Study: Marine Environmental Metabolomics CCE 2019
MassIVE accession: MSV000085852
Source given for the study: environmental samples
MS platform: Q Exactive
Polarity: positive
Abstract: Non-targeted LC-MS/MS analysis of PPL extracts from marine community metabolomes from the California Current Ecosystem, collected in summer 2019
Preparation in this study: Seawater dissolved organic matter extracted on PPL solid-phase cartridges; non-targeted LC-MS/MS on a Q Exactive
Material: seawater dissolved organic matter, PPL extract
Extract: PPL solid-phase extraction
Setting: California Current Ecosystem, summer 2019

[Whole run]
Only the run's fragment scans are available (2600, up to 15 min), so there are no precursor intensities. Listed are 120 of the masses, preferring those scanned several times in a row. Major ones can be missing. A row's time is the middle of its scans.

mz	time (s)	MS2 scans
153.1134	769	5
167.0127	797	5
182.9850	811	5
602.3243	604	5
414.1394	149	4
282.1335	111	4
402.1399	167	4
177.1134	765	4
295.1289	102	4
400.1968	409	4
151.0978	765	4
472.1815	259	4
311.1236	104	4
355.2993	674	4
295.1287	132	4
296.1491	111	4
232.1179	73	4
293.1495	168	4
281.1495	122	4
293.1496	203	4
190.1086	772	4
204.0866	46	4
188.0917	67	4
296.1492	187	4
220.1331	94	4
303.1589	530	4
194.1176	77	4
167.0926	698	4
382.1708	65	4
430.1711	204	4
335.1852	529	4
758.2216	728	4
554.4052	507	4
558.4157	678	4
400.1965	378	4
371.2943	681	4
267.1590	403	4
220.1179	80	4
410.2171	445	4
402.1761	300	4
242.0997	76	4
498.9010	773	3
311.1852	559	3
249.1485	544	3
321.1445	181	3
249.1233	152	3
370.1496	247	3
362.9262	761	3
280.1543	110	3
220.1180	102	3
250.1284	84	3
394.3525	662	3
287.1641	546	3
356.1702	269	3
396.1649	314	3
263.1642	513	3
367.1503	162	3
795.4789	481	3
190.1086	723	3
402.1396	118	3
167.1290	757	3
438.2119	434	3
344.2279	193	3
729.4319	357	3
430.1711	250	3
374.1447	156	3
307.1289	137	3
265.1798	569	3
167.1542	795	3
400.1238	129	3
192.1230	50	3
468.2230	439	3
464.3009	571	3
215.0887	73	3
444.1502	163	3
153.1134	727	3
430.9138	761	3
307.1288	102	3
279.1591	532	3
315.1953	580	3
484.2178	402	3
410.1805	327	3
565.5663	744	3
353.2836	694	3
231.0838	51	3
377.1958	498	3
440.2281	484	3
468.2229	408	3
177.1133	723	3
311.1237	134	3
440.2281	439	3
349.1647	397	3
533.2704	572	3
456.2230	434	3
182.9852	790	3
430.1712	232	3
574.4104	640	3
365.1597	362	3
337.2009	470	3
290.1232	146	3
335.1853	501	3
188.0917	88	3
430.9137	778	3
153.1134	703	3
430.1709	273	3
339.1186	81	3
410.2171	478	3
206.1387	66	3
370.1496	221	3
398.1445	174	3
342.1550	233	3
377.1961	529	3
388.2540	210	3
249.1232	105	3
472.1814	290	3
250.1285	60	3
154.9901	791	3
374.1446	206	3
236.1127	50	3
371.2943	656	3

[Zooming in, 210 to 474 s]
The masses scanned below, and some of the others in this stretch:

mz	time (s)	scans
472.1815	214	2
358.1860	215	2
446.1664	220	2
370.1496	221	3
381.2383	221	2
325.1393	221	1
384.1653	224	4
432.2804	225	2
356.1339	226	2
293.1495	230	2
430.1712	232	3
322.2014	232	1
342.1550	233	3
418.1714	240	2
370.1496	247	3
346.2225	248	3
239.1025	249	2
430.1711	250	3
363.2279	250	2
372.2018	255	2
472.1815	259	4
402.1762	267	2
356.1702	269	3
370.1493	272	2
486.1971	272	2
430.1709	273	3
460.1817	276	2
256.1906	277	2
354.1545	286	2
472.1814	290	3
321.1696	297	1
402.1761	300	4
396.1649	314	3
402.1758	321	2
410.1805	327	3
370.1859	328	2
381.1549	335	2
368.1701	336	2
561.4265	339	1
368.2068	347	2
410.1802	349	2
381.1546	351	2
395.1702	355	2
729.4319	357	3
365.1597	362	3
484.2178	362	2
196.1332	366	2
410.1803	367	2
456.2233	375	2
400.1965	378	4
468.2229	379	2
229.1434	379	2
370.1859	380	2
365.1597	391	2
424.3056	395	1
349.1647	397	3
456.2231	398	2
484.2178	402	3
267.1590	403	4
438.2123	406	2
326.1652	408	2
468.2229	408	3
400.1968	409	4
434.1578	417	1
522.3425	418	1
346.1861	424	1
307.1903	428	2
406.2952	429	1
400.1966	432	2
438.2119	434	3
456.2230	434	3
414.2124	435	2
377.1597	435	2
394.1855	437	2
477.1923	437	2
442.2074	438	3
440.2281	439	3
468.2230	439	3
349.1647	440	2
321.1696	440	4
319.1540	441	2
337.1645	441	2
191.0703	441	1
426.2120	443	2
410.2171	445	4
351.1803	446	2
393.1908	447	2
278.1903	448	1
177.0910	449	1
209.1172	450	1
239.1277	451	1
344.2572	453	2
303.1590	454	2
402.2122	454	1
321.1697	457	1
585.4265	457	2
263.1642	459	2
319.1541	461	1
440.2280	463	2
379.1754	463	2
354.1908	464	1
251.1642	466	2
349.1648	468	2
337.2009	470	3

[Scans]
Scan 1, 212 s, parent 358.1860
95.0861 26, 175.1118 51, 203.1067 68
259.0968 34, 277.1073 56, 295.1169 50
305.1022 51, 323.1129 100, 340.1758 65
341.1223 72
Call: Composition C17H28NO7+; not identified further. This ion alone may not settle the call.
Peak assignments: 340.1758: C17H26NO6+ (H2O lost) | 277.1073: C15H17O5+ | 259.0968: C15H15O4+ | 175.1118: C12H15O+ (C5H13NO6 lost) | 95.0861: C7H11+

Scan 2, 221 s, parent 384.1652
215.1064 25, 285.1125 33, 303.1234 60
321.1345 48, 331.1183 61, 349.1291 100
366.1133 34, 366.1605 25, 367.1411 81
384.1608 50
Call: Neutral losses: H2O + NH3 to 349.1291.

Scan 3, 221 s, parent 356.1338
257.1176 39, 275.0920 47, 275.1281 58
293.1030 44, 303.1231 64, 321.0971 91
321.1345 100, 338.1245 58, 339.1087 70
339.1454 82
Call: Composition C16H22NO8+; not identified further.
Peak assignments: 339.1087: C16H19O8+ (NH3 lost) | 338.1245: C16H20NO7+ (H2O lost) | 321.0971: C16H17O7+ (H2O + NH3 lost) | 293.1030: C15H17O6+ (CH5NO2 lost) | 275.0920: C15H15O5+

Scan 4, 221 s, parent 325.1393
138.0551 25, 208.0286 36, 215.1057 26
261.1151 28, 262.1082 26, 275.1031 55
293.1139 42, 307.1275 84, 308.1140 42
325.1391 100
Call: Composition C15H21N2O6+; not identified further. A better scan would help confirm this.
Peak assignments: 325.1391: precursor | 308.1140: C15H18NO6+ (NH3 lost) | 293.1139: C14H17N2O5+ (CH4O lost) | 275.1031: C14H15N2O4+ | 262.1082: C14H16NO4+ (CH5NO2 lost) | 138.0551: C7H8NO2+ (C8H13NO4 lost)

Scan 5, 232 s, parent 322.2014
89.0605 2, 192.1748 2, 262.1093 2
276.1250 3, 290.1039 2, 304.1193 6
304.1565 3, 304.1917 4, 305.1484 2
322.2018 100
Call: Tentative composition C18H28NO4+.

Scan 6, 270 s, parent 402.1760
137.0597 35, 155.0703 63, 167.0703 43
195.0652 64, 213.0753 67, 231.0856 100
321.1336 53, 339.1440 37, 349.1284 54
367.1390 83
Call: Ion C18H28NO9+, likely [M+NH4]+ of C18H24O9; structure open.
Peak assignments: 367.1390: C18H23O8+ (H2O + NH3 lost) | 349.1284: C18H21O7+ (2 H2O + NH3 lost) | 339.1440: C17H23O7+ (CH5NO2 lost) | 321.1336: C17H21O6+ | 213.0753: C10H13O5+ (C8H15NO4 lost) | 195.0652: C10H11O4+ | 167.0703: C9H11O3+ | 155.0703: C8H11O3+ | 137.0597: C8H9O2+

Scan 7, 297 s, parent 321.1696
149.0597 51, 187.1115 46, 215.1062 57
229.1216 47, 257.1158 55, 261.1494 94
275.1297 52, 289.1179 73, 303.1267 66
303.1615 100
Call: Composition C18H25O5+; not identified further.
Peak assignments: 261.1494: C16H21O3+ (C2H4O2 lost) | 215.1062: C14H15O2+ (C4H10O3 lost) | 187.1115: C13H15O+ (C5H10O4 lost) | 149.0597: C9H9O2+ (C9H16O3 lost)

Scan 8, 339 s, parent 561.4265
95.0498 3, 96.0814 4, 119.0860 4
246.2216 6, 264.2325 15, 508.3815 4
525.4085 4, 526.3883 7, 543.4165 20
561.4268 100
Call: Ion C33H57N2O5+, likely [M+H]+ of C33H56N2O5; structure open.
Peak assignments: 561.4268: precursor | 543.4165: C33H55N2O4+ (H2O lost) | 508.3815: C33H50NO3+ (2 H2O + NH3 lost) | 264.2325: C17H30NO+ | 246.2216: C17H28N+ | 119.0860: C9H11+ | 96.0814: C6H10N+ | 95.0498: C6H7O+
Ranked candidates for C33H56N2O5 [M+H]+: CCCCCC1C=CC(CCCCCC(C(=O)O)C(O)CC(CNC)C2(O)CCC(CC3=CCN=C3)C2)C(O)C1: 0.36 | C=CC=CC(C)C(OC(N)=O)C(C)C(O)C(C)CC(C)=CC(C)C(O)C(C)C=CCCC1NC(=O)C(C)CC1C: 0.05 | not listed: 0.59

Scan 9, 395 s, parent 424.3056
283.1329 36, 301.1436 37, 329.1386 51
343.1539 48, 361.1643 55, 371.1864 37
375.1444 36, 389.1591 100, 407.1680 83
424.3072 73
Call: Composition C24H42NO5+; not identified further. A better scan would help confirm this. Much of the strong signal is not assigned to this ion.

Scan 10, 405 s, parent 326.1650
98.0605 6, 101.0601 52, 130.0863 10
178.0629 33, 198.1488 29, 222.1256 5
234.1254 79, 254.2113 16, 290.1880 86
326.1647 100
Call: Neutral losses: HCl to 290.1880. Small ions: 130.0863 C6H12NO2+, 101.0601 C5H9O2+, 98.0605 C5H8NO+.

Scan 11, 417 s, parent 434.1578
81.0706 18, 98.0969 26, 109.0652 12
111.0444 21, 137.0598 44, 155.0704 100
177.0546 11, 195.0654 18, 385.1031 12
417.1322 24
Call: Composition C19H29ClNO8+; not identified further.
Peak assignments: 417.1322: C19H26ClO8+ (NH3 lost) | 195.0654: C10H11O4+ | 177.0546: C10H9O3+ | 155.0704: C8H11O3+ | 137.0598: C8H9O2+ | 111.0444: C6H7O2+ | 109.0652: C7H9O+ | 81.0706: C6H9+

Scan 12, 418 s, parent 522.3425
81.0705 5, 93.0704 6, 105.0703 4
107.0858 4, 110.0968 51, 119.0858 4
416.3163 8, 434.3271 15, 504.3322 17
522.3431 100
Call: Composition C29H48NO7+; not identified further.
Peak assignments: 522.3431: precursor | 504.3322: C29H46NO6+ (H2O lost) | 434.3271: C26H44NO4+ (C3H4O3 lost) | 416.3163: C26H42NO3+ (C3H6O4 lost) | 119.0858: C9H11+ | 110.0968: C7H12N+ | 107.0858: C8H11+ | 105.0703: C8H9+ | 93.0704: C7H9+ | 81.0705: C6H9+

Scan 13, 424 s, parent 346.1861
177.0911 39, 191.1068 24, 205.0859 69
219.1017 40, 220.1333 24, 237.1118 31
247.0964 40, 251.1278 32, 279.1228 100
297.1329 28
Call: Composition C16H28NO7+; not identified further.
Peak assignments: 297.1329: C15H21O6+ | 279.1228: C15H19O5+ | 251.1278: C14H19O4+ | 247.0964: C14H15O4+ | 237.1118: C13H17O4+ | 220.1333: C13H18NO2+ | 219.1017: C13H15O3+ | 177.0911: C11H13O2+

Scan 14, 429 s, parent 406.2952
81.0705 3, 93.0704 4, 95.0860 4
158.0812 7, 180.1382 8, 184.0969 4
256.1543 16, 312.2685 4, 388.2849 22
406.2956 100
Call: Composition C24H40NO4+; not identified further.
Peak assignments: 406.2956: precursor | 388.2849: C24H38NO3+ (H2O lost) | 312.2685: C22H34N+ (C2H6O4 lost) | 256.1543: C13H22NO4+ (C11H18 lost) | 184.0969: C9H14NO3+ | 180.1382: C11H18NO+ | 158.0812: C7H12NO3+ | 95.0860: C7H11+ | 93.0704: C7H9+ | 81.0705: C6H9+

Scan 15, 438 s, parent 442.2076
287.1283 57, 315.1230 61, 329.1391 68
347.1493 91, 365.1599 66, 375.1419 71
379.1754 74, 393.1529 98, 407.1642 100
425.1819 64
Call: Ion C21H32NO9+, likely [M+NH4]+ of C21H28O9; structure open.
Peak assignments: 425.1819: C21H29O9+ (NH3 lost) | 379.1754: C20H27O7+ (CH5NO2 lost) | 365.1599: C19H25O7+ (C2H7NO2 lost) | 347.1493: C19H23O6+ | 329.1391: C19H21O5+ | 315.1230: C18H19O5+

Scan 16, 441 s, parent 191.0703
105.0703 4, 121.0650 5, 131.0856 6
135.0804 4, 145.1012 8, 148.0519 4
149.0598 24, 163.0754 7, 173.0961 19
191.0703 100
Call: Composition C11H11O3+; not identified further.
Peak assignments: 191.0703: precursor | 163.0754: C10H11O2+ (CO lost) | 149.0598: C9H9O2+ (C2H2O lost) | 148.0519: C9H8O2+• | 135.0804: C9H11O+ (C2O2 lost) | 121.0650: C8H9O+ (C3H2O2 lost) | 105.0703: C8H9+ (C3H2O3 lost)

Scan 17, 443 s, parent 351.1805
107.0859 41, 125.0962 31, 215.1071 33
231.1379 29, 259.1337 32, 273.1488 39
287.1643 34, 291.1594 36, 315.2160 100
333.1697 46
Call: Neutral losses: H2O to 333.1697, C2H4O2 to 291.1594, CH2O2 + H2O to 287.1643. Small ions: 125.0962 C8H13O+, 107.0859 C8H11+.

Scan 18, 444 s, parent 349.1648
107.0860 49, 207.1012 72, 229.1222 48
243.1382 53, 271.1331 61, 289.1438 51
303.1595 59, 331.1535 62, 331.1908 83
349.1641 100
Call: Composition C19H25O6+; not identified further.
Peak assignments: 349.1641: precursor | 303.1595: C18H23O4+ (CH2O2 lost) | 289.1438: C17H21O4+ (C2H4O2 lost) | 271.1331: C17H19O3+ (C2H6O3 lost) | 243.1382: C16H19O2+ (C3H6O4 lost) | 229.1222: C15H17O2+ (C4H8O4 lost) | 207.1012: C12H15O3+ (C7H10O3 lost) | 107.0860: C8H11+

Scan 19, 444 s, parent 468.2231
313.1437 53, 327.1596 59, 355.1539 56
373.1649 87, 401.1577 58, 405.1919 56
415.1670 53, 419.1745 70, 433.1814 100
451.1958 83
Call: Ion C23H34NO9+, likely [M+NH4]+ of C23H30O9; structure open.
Peak assignments: 451.1958: C23H31O9+ (NH3 lost) | 405.1919: C22H29O7+ (CH5NO2 lost) | 373.1649: C21H25O6+ | 355.1539: C21H23O5+ | 327.1596: C20H23O4+

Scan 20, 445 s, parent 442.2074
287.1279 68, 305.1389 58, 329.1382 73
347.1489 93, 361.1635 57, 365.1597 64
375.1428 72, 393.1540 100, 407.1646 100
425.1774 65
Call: Ion C21H32NO9+, likely [M+NH4]+ of C21H28O9; structure open.
Peak assignments: 393.1540: C20H25O8+ | 365.1597: C19H25O7+ (C2H7NO2 lost) | 347.1489: C19H23O6+ | 329.1382: C19H21O5+ | 305.1389: C17H21O5+ (C4H11NO4 lost)

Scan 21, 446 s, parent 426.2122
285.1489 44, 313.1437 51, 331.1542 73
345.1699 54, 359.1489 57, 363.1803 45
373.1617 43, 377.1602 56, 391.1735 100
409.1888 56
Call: Ion C21H32NO8+, likely [M+NH4]+ of C21H28O8; structure open.
Peak assignments: 377.1602: C20H25O7+ | 363.1803: C20H27O6+ (CH5NO2 lost) | 359.1489: C20H23O6+ | 345.1699: C20H25O5+ | 331.1542: C19H23O5+ | 313.1437: C19H21O4+ | 285.1489: C18H21O3+

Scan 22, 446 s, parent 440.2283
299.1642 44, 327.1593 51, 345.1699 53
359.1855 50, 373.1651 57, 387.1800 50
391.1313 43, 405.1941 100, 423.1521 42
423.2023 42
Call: Ion C22H34NO8+, likely [M+NH4]+ of C22H30O8; structure open.
Peak assignments: 423.2023: C22H31O8+ (NH3 lost) | 387.1800: C22H27O6+ (2 H2O + NH3 lost) | 373.1651: C21H25O6+ | 359.1855: C21H27O5+ | 345.1699: C20H25O5+ | 327.1593: C20H23O4+ | 299.1642: C19H23O3+

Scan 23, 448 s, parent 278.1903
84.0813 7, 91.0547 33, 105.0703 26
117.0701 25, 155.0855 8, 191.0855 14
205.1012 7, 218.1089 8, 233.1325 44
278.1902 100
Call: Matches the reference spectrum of Amitriptyline. Formula C20H23N, ion [M+H]+, structure CN(C)CCC=C1c2ccccc2CCc2ccccc21.
Peak assignments: 278.1902: precursor | 233.1325: C18H17+ (C2H7N lost) | 218.1089: C17H14+• | 205.1012: C16H13+ from *C=C1c2ccccc2CCc2ccccc21 | 191.0855: C15H11+ (C5H13N lost) | 155.0855: C12H11+ (C8H13N lost) | 117.0701: C9H9+ (C11H15N lost) | 105.0703: C8H9+ (C12H15N lost) | 91.0547: C7H7+ benzyl/tropylium | 84.0813: C5H10N+ (C15H14 lost)

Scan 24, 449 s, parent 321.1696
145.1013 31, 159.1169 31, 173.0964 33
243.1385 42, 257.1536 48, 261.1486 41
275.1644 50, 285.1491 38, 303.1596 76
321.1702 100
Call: Composition C18H25O5+; not identified further.
Peak assignments: 321.1702: precursor | 303.1596: C18H23O4+ (H2O lost) | 285.1491: C18H21O3+ (2 H2O lost) | 275.1644: C17H23O3+ (CH2O2 lost) | 261.1486: C16H21O3+ (C2H4O2 lost) | 257.1536: C17H21O2+ (CH2O2 + H2O lost) | 243.1385: C16H19O2+ (C2H6O3 lost) | 173.0964: C12H13O+ (C6H12O4 lost) | 159.1169: C12H15+ (C6H10O5 lost)

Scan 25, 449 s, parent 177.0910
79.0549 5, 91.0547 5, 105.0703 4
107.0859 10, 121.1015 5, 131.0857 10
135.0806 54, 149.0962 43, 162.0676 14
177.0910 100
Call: Composition C11H13O2+; not identified further.
Peak assignments: 177.0910: precursor | 162.0676: C10H10O2+• | 149.0962: C10H13O+ (CO lost) | 135.0806: C9H11O+ (C2H2O lost) | 131.0857: C10H11+ (CH2O2 lost) | 121.1015: C9H13+ (C2O2 lost) | 107.0859: C8H11+ (C3H2O2 lost) | 105.0703: C8H9+ (C3H4O2 lost) | 91.0547: C7H7+ (C4H6O2 lost) | 79.0549: C6H7+ (C5H6O2 lost)

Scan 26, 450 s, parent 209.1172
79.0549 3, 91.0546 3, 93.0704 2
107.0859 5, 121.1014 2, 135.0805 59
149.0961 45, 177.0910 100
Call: Composition C12H17O3+; not identified further.
Peak assignments: 177.0910: C11H13O2+ (CH4O lost) | 149.0961: C10H13O+ (C2H4O2 lost) | 135.0805: C9H11O+ (C3H6O2 lost) | 107.0859: C8H11+ (C4H6O3 lost)

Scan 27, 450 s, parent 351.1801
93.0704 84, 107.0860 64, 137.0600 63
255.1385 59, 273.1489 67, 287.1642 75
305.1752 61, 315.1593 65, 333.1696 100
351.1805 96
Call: Composition C19H27O6+; not identified further.
Peak assignments: 351.1805: precursor | 333.1696: C19H25O5+ (H2O lost) | 315.1593: C19H23O4+ (2 H2O lost) | 305.1752: C18H25O4+ (CH2O2 lost) | 287.1642: C18H23O3+ (CH2O2 + H2O lost) | 273.1489: C17H21O3+ (C2H6O3 lost) | 255.1385: C17H19O2+ | 137.0600: C8H9O2+ | 107.0860: C8H11+ | 93.0704: C7H9+

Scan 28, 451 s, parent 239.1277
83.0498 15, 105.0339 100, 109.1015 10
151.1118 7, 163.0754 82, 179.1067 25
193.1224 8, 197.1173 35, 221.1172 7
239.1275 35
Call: Ion C13H19O4+, likely [M+H]+ of C13H18O4; structure open. Likely class: Benzene and substituted derivatives.
Peak assignments: 239.1275: precursor | 221.1172: C13H17O3+ (H2O lost) | 197.1173: C11H17O3+ (C2H2O lost) | 193.1224: C12H17O2+ (CH2O2 lost) | 179.1067: C11H15O2+ (C2H4O2 lost) | 163.0754: C10H11O2+ (C3H8O2 lost) | 151.1118: C10H15O+ (C3H4O3 lost) | 109.1015: C8H13+ (C5H6O4 lost) | 105.0339: C7H5O+ (C6H14O3 lost) | 83.0498: C5H7O+ (C8H12O3 lost)

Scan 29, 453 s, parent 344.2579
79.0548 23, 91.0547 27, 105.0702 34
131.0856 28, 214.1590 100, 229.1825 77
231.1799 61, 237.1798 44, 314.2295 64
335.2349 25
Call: Ion C22H34NO2+, likely [M+H]+ of C22H33NO2; structure open. A better scan would help confirm this.
Peak assignments: 229.1825: C16H23N+• | 214.1590: C15H20N+ (C7H14O2 lost) | 131.0856: C10H11+ | 105.0702: C8H9+ | 91.0547: C7H7+ | 79.0548: C6H7+

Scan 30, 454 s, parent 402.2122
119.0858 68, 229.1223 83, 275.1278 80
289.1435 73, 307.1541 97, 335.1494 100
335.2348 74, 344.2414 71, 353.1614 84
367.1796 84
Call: Tentative composition C19H32NO8+.
Peak assignments: 353.1614: C18H25O7+ | 335.1494: C18H23O6+ | 307.1541: C17H23O5+ | 289.1435: C17H21O4+ | 275.1278: C16H19O4+ | 119.0858: C9H11+

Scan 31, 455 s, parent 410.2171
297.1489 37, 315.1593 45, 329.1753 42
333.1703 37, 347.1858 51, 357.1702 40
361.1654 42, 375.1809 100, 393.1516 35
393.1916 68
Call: Ion C21H32NO7+, likely [M+NH4]+ of C21H28O7; structure open.
Peak assignments: 393.1916: C21H29O7+ (NH3 lost) | 375.1809: C21H27O6+ (H2O + NH3 lost) | 361.1654: C20H25O6+ | 357.1702: C21H25O5+ (2 H2O + NH3 lost) | 347.1858: C20H27O5+ (CH5NO2 lost) | 333.1703: C19H25O5+ (C2H7NO2 lost) | 329.1753: C20H25O4+ | 315.1593: C19H23O4+ | 297.1489: C19H21O3+

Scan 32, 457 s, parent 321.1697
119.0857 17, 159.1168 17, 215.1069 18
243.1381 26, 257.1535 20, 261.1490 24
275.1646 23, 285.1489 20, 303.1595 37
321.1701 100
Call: Ion C18H25O5+, likely [M+H]+ of C18H24O5; structure open.
Peak assignments: 321.1701: precursor | 303.1595: C18H23O4+ (H2O lost) | 285.1489: C18H21O3+ (2 H2O lost) | 275.1646: C17H23O3+ (CH2O2 lost) | 261.1490: C16H21O3+ (C2H4O2 lost) | 257.1535: C17H21O2+ (CH2O2 + H2O lost) | 243.1381: C16H19O2+ (C2H6O3 lost) | 215.1069: C14H15O2+ (C4H10O3 lost) | 159.1168: C12H15+ (C6H10O5 lost) | 119.0857: C9H11+

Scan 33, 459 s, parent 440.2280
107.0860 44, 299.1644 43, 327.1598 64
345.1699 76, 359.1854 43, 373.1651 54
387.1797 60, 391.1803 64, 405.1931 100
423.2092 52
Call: Ion C22H34NO8+, likely [M+NH4]+ of C22H30O8; structure open.
Peak assignments: 405.1931: C22H29O7+ (H2O + NH3 lost) | 387.1797: C22H27O6+ (2 H2O + NH3 lost) | 373.1651: C21H25O6+ | 359.1854: C21H27O5+ | 345.1699: C20H25O5+ | 327.1598: C20H23O4+ | 299.1644: C19H23O3+ | 107.0860: C8H11+

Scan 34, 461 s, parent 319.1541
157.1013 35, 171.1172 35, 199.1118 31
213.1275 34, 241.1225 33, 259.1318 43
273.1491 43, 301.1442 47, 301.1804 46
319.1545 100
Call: Composition C18H23O5+; not identified further.
Peak assignments: 319.1545: precursor | 301.1442: C18H21O4+ (H2O lost) | 273.1491: C17H21O3+ (CH2O2 lost) | 241.1225: C16H17O2+ (C2H6O3 lost) | 213.1275: C15H17O+ (C3H6O4 lost) | 199.1118: C14H15O+ (C4H8O4 lost) | 171.1172: C13H15+ (C5H8O5 lost) | 157.1013: C12H13+ (C6H10O5 lost)

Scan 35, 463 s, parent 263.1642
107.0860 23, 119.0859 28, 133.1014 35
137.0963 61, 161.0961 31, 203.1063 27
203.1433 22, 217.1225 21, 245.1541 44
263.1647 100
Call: Level 3: related to the [M+H]+ ion of Damsin, C=C1C(=O)OC2C1CCC(C)C1CCC(=O)C12C, with +CH2 (+14.0157 Da). (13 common, 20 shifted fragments) Ion C16H23O3+, neutral C16H22O3. The link is tentative.
Peak assignments: 263.1647: precursor | 245.1541: C16H21O2+ (H2O lost) | 203.1433: C14H19O+ (C2H4O2 lost) | 203.1063: C13H15O2+ (C3H8O lost) | 161.0961: C11H13O+ (C5H10O2 lost) | 137.0963: C9H13O+ (C7H10O2 lost) | 119.0859: C9H11+ (C7H12O3 lost) | 107.0860: C8H11+ (C8H12O3 lost)

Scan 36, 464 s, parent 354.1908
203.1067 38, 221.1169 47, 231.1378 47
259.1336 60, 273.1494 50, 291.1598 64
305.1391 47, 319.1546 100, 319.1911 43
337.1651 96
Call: Composition C18H28NO6+; not identified further.
Peak assignments: 337.1651: C18H25O6+ (NH3 lost) | 319.1546: C18H23O5+ (H2O + NH3 lost) | 305.1391: C17H21O5+ | 291.1598: C17H23O4+ (CH5NO2 lost) | 273.1494: C17H21O3+ | 259.1336: C16H19O3+ | 231.1378: C15H19O2+ (C3H9NO4 lost) | 221.1169: C13H17O3+ (C5H11NO3 lost) | 203.1067: C13H15O2+ (C5H13NO4 lost)

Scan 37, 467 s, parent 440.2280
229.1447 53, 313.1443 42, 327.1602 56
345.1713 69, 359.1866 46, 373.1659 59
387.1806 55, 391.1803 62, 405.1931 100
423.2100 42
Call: Ion C22H34NO8+, likely [M+NH4]+ of C22H30O8; structure open.
Peak assignments: 405.1931: C22H29O7+ (H2O + NH3 lost) | 387.1806: C22H27O6+ (2 H2O + NH3 lost) | 373.1659: C21H25O6+ | 359.1866: C21H27O5+ | 345.1713: C20H25O5+ | 327.1602: C20H23O4+ | 313.1443: C19H21O4+ | 229.1447: C12H21O4+

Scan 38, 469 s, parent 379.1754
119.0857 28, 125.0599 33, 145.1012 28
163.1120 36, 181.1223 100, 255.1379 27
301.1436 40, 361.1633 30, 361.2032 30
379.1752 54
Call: Ion C20H27O7+, likely [M+H]+ of C20H26O7; structure open.
Peak assignments: 379.1752: precursor | 301.1436: C18H21O4+ (C2H6O3 lost) | 255.1379: C17H19O2+ (C3H8O5 lost) | 181.1223: C11H17O2+ (C9H10O5 lost) | 163.1120: C11H15O+ | 125.0599: C7H9O2+ | 119.0857: C9H11+

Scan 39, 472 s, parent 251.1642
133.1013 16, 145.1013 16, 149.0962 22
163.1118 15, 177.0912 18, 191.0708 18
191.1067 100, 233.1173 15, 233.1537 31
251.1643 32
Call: Ion C15H23O3+, likely [M+H]+ of C15H22O3; structure open.
Peak assignments: 251.1643: precursor | 233.1537: C15H21O2+ (H2O lost) | 191.1067: C12H15O2+ (C3H8O lost) | 177.0912: C11H13O2+ (C4H10O lost) | 163.1118: C11H15O+ (C4H8O2 lost) | 149.0962: C10H13O+ (C5H10O2 lost)

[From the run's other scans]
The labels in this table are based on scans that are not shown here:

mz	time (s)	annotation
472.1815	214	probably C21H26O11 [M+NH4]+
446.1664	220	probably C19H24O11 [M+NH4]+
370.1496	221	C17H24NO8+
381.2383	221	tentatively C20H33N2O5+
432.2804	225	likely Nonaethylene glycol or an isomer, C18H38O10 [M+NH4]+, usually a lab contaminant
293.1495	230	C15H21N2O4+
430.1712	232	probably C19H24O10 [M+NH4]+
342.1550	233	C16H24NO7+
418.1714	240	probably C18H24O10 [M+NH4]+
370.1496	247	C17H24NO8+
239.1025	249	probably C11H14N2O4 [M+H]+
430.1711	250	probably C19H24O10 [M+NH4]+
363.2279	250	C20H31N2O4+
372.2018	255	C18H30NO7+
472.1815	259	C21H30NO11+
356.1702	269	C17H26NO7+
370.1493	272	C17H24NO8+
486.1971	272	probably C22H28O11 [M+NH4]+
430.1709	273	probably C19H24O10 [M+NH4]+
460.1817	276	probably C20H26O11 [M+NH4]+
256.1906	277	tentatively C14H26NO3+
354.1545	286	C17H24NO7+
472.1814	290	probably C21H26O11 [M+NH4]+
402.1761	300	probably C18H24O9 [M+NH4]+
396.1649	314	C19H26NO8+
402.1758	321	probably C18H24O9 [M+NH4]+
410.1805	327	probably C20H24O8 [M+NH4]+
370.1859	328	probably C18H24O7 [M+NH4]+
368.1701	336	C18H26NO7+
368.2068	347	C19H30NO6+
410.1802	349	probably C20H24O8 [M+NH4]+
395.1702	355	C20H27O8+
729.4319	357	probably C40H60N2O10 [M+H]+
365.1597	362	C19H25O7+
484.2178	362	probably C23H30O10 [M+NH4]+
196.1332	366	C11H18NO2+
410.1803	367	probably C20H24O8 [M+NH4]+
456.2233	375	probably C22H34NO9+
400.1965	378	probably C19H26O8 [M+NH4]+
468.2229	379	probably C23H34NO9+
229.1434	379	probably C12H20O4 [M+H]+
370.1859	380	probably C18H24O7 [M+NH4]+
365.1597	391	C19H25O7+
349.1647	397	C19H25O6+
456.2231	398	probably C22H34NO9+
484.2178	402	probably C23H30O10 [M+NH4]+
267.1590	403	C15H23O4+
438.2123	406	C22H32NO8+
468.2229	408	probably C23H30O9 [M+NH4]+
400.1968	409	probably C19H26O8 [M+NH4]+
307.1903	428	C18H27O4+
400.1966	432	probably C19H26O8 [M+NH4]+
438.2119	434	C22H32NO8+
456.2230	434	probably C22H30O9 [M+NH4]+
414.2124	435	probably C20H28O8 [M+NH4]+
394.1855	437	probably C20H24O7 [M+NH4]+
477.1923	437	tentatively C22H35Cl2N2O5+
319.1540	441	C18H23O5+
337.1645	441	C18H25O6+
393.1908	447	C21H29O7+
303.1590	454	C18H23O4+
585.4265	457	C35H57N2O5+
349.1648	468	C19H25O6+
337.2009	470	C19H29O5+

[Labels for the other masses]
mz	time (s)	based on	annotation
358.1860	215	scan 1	probably C17H28NO7+
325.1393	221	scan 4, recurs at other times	probably C15H21N2O6+ (perhaps background, or a peak's tail)
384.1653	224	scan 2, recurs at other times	unassigned (perhaps background, or a peak's tail)
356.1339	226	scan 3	C16H22NO8+
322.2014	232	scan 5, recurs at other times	tentatively C18H28NO4+ (perhaps background, or a peak's tail)
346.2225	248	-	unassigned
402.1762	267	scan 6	probably C18H24O9 [M+NH4]+
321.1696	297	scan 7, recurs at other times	C18H25O5+ (perhaps background, or a peak's tail)
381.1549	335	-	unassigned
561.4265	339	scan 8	probably C33H56N2O5 [M+H]+
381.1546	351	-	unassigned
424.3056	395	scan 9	probably C24H42NO5+ (the spectrum may be mixed)
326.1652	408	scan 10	unassigned
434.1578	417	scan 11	C19H29ClNO8+
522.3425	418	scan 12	C29H48NO7+
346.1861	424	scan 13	C16H28NO7+
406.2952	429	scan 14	C24H40NO4+
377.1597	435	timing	probably [M+H]+ of the molecule that gives 394.1855 (C20H24O7)
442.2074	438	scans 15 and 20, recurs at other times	probably C21H28O9 [M+NH4]+ (perhaps background, or a peak's tail)
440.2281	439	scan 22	probably C22H30O8 [M+NH4]+
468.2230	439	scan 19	probably C23H30O9 [M+NH4]+
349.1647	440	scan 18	C19H25O6+
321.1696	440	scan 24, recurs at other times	C18H25O5+ (perhaps background, or a peak's tail)
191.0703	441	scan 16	C11H11O3+
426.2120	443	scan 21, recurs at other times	probably C21H28O8 [M+NH4]+ (perhaps background, or a peak's tail)
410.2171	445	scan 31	probably C21H28O7 [M+NH4]+
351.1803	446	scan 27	C19H27O6+
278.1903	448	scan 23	putatively Amitriptyline, C20H23N [M+H]+
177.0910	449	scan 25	C11H13O2+
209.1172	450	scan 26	C12H17O3+
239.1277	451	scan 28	probably C13H18O4 [M+H]+
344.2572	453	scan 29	probably C22H33NO2 [M+H]+
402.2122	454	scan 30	tentatively C19H32NO8+
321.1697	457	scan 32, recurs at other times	probably C18H24O5 [M+H]+ (perhaps background, or a peak's tail)
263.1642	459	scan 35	probably C16H22O3 [M+H]+
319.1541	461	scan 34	C18H23O5+
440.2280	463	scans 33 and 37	probably C22H30O8 [M+NH4]+
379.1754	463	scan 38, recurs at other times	probably C20H26O7 [M+H]+ (perhaps background, or a peak's tail)
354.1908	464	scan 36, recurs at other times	C18H28NO6+ (perhaps background, or a peak's tail)
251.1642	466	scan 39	probably C15H22O3 [M+H]+

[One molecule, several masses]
- At 437 s, 2 masses probably come from one molecule, C20H24O7: 394.1855 [M+NH4]+ and 377.1597 [M+H]+.